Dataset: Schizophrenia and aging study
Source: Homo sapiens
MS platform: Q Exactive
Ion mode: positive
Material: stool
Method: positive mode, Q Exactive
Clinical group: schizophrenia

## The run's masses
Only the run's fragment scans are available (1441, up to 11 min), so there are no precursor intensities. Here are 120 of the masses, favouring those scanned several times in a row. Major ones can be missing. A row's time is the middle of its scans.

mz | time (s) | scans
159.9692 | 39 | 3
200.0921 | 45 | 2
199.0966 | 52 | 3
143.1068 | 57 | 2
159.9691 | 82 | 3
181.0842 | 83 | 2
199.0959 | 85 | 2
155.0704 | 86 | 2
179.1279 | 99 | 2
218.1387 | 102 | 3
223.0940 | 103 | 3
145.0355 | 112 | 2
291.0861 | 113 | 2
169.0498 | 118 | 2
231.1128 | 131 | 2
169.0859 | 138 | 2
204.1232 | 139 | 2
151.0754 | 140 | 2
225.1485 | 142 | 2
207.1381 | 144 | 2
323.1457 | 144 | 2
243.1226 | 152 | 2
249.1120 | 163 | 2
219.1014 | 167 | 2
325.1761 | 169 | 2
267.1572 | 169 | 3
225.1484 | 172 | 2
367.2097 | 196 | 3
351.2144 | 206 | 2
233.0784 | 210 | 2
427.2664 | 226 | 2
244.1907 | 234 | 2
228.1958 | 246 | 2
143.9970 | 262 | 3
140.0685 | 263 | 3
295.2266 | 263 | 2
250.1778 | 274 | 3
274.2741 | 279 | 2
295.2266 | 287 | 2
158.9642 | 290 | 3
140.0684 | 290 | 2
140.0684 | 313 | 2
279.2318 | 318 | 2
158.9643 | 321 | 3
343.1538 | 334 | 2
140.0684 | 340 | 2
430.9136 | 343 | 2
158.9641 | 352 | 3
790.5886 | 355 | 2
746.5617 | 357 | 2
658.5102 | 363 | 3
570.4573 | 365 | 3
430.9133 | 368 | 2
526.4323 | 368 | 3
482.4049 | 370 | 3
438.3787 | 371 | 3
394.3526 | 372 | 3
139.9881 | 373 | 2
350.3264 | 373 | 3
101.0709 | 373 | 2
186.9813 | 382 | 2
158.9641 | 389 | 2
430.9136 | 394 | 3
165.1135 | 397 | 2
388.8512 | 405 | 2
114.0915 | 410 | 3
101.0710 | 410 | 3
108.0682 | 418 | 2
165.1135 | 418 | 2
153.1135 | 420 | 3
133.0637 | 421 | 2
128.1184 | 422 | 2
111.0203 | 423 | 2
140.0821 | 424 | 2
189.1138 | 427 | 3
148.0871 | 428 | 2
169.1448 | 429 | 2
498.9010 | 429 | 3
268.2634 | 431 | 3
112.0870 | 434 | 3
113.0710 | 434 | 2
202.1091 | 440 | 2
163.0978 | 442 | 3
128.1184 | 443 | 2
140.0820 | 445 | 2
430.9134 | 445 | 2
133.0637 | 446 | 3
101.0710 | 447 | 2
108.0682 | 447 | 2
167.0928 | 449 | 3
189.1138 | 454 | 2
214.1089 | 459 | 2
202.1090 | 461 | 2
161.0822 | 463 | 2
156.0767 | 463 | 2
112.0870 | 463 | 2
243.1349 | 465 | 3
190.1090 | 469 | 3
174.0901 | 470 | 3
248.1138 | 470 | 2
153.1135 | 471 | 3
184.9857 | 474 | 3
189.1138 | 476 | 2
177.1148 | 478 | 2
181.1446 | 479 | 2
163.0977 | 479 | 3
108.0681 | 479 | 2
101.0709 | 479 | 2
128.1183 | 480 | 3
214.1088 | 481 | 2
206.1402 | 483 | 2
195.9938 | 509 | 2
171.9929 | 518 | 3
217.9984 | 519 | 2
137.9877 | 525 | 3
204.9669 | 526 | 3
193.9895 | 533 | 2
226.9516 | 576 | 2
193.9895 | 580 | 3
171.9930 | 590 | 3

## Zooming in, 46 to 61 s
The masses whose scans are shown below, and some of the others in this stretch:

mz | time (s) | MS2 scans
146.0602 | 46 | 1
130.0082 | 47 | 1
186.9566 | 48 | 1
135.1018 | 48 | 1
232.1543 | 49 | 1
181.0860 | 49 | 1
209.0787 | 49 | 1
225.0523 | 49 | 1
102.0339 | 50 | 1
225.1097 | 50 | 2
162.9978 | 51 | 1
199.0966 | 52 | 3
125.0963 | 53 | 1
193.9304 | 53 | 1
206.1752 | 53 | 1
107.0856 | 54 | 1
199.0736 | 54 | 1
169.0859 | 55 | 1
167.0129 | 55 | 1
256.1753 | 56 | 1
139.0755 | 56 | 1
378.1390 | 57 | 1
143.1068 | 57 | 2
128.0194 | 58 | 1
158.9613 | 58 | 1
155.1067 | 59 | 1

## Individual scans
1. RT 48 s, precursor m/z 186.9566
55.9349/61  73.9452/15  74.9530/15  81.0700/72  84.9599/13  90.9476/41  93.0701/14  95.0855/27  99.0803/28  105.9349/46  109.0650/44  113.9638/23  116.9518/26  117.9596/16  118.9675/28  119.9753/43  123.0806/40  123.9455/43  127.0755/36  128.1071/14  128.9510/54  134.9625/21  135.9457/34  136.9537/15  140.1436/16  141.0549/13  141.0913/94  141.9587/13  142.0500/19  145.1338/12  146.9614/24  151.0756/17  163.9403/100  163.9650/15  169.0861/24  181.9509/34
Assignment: Reads as inorganic or metal-containing ion.

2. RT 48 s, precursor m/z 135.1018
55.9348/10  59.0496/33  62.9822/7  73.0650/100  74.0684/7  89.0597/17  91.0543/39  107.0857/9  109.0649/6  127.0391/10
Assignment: Likely 2-(2-Ethoxyethoxy)ethanol, CCOCCOCCO (C6H14O3, [M+H]+). Likely class: Organooxygen compounds. A better scan would help confirm this.
Peak assignments:
  59.0496 C3H7O+ (loss of C3H8O2)
  73.0650 C4H9O+ from *CCOCC
  89.0597 C4H9O2+ (loss of C2H6O)
Candidates for C6H14O3 [M+H]+, with the chance of each:
  2-(2-Ethoxyethoxy)ethanol, CCOCCOCCO 0.77
  something else 0.23

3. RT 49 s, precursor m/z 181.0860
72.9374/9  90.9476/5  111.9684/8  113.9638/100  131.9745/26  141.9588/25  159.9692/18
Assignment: Tentative composition C10H13O3+. Much of the strong signal is not assigned to this ion.

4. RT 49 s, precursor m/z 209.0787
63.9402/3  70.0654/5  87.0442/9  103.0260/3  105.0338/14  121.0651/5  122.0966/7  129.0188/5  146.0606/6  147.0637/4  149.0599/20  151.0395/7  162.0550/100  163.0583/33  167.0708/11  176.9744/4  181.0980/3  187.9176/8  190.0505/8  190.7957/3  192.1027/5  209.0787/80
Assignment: Tentative composition C9H14NaO4+. Another ion of the same compound would help confirm this.

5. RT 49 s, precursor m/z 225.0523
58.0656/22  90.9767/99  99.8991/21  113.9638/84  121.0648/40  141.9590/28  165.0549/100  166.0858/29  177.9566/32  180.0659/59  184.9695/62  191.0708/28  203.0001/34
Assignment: Tentative composition C9H14KO4+. Another ion of the same compound would help confirm this.

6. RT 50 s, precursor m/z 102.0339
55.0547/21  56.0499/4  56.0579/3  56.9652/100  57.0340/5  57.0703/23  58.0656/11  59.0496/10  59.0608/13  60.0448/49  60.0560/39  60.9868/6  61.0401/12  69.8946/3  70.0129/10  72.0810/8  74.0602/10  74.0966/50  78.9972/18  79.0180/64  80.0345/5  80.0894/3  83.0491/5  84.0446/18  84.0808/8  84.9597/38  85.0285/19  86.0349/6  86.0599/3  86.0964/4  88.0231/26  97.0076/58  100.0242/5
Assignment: No annotation.

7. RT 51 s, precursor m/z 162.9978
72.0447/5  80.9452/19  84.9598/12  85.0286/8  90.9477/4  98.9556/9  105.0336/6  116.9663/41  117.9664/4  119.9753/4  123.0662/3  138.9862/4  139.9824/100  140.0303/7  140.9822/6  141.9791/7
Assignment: Reads as inorganic or metal-containing ion.

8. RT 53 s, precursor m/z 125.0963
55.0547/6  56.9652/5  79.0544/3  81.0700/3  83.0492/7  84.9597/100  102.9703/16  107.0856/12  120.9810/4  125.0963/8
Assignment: C8H13O+; most likely C8H12O as [M+H]+. No structure assigned. Much of the strong signal is not assigned to this ion.

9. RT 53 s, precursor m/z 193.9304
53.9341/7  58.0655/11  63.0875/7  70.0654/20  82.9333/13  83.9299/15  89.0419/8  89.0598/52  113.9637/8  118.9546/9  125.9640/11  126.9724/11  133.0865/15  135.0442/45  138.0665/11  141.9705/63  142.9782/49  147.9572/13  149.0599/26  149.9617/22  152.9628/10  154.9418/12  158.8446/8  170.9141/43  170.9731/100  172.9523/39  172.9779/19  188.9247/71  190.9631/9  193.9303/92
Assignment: Reads as inorganic or metal-containing ion.

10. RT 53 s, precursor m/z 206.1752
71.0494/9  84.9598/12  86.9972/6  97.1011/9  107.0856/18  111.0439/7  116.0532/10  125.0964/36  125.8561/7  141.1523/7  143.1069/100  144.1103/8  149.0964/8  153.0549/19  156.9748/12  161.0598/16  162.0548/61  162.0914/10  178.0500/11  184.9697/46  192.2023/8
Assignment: C10H24NO3+; most likely C10H20O3 as [M+NH4]+. No structure assigned. Much of the strong signal is not assigned to this ion.

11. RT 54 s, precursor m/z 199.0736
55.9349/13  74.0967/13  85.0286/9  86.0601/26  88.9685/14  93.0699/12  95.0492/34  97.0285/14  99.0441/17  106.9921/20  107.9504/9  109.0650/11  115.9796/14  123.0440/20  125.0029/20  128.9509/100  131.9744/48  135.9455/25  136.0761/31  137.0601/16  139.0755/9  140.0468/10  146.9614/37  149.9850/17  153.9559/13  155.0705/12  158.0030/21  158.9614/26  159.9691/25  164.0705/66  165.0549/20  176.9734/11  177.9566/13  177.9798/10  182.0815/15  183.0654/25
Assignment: Reads as calcium adduct ion (CaC5H16N2O2Na+).

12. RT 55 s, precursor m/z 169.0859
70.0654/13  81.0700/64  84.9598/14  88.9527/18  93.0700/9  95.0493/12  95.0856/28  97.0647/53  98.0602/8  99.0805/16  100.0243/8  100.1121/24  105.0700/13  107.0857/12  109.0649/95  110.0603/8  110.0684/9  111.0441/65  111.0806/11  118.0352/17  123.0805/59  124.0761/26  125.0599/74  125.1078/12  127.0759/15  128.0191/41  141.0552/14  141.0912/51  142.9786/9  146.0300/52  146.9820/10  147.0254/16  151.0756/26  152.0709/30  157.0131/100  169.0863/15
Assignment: Mass differences fit CO to 141.0912, CH2O2 to 123.0805, C2H4O2 to 109.0649, C2H2O3 to 95.0856. Low-mass fragments fit 151.0756 C9H11O2+, 141.0912 C8H13O2+, 141.0552 C7H9O3+, 127.0759 C7H11O2+, 125.0599 C7H9O2+, 124.0761 C7H10NO+, 123.0805 C8H11O+, 111.0806 C7H11O+, 111.0441 C6H7O2+, 110.0603 C6H8NO+, 109.0649 C7H9O+, 107.0857 C8H11+, 105.0700 C8H9+, 99.0805 C6H11O+, 98.0602 C5H8NO+, 97.0647 C6H9O+, 95.0856 C7H11+, 95.0493 C6H7O+, 93.0700 C7H9+, 81.0700 C6H9+.

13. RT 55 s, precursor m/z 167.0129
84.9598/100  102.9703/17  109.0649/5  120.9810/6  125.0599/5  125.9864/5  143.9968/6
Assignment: Reads as inorganic or metal-containing ion.

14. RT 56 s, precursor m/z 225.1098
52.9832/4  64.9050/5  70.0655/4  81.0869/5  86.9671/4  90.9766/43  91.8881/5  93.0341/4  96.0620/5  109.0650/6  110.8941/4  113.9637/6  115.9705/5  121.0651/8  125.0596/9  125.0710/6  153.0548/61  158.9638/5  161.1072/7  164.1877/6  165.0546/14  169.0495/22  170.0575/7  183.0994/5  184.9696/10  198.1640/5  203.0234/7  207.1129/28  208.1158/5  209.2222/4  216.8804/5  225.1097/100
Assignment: Tentative composition C10H18NaO4+. A better scan would help confirm this.

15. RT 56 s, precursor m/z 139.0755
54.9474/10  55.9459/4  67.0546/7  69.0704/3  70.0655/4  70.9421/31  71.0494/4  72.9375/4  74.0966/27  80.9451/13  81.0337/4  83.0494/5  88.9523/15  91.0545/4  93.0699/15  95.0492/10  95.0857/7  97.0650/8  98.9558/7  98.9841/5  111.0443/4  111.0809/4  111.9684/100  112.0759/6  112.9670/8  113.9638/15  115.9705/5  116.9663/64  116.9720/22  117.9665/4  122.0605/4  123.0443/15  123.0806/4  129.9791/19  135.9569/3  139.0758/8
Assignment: Composition C8H11O2+; not identified further. A better scan would help confirm this. Much of the strong signal is not assigned to this ion.

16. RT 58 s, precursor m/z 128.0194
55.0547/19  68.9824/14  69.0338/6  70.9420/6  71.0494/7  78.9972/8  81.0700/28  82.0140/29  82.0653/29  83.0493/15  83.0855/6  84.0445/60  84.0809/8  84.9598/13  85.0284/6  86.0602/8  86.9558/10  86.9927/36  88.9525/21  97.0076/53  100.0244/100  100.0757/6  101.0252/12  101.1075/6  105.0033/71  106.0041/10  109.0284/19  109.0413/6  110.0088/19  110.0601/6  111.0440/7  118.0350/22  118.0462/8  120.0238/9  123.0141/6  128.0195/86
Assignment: Reads as magnesium adduct ion (MgC3H6NO3+).

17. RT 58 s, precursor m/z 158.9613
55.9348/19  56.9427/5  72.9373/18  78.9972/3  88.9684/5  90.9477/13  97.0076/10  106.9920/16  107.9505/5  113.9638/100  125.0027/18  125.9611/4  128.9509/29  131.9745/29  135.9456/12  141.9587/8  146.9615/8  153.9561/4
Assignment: Reads as salt cluster ion.

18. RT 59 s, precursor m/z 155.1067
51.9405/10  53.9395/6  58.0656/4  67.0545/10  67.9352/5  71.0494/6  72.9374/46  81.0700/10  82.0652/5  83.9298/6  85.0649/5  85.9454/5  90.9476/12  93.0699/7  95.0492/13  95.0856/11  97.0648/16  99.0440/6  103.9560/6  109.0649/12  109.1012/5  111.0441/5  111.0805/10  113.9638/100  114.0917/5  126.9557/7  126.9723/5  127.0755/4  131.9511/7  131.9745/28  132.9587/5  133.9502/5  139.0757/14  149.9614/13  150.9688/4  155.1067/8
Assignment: C9H15O2+; most likely C9H14O2 as [M+H]+. No structure assigned. Much of the strong signal is not assigned to this ion.

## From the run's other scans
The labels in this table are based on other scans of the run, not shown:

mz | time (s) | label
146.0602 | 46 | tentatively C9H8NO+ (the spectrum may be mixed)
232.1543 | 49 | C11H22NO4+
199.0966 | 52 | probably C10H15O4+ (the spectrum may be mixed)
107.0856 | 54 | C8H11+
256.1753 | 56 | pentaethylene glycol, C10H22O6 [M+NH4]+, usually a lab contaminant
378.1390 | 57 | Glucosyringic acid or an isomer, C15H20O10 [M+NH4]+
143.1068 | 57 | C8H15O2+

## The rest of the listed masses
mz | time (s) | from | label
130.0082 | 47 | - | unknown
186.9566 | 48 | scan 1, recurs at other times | probably an inorganic or metal-containing ion (perhaps background, or a peak's tail)
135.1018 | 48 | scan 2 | likely 2-(2-Ethoxyethoxy)ethanol, C6H14O3 [M+H]+, usually a lab contaminant
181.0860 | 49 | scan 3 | tentatively C10H13O3+ (the spectrum may be mixed)
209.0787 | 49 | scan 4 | tentatively C9H14NaO4+
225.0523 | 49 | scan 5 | tentatively C9H14KO4+
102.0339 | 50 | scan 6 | unknown
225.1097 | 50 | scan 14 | tentatively C10H18NaO4+
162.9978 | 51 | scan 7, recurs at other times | probably an inorganic or metal-containing ion (perhaps background, or a peak's tail)
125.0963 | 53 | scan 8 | probably C8H12O [M+H]+ (the spectrum may be mixed)
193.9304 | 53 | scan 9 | probably an inorganic or metal-containing ion
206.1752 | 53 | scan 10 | probably C10H20O3 [M+NH4]+ (the spectrum may be mixed)
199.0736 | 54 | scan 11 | probably a calcium adduct ion
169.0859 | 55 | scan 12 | unknown
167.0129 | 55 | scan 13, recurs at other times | probably an inorganic or metal-containing ion (perhaps background, or a peak's tail)
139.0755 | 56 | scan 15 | probably C8H11O2+ (the spectrum may be mixed)
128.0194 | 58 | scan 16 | probably a magnesium adduct ion
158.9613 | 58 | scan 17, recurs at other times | probably a salt cluster ion (perhaps background, or a peak's tail)
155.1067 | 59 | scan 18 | probably C9H14O2 [M+H]+ (the spectrum may be mixed)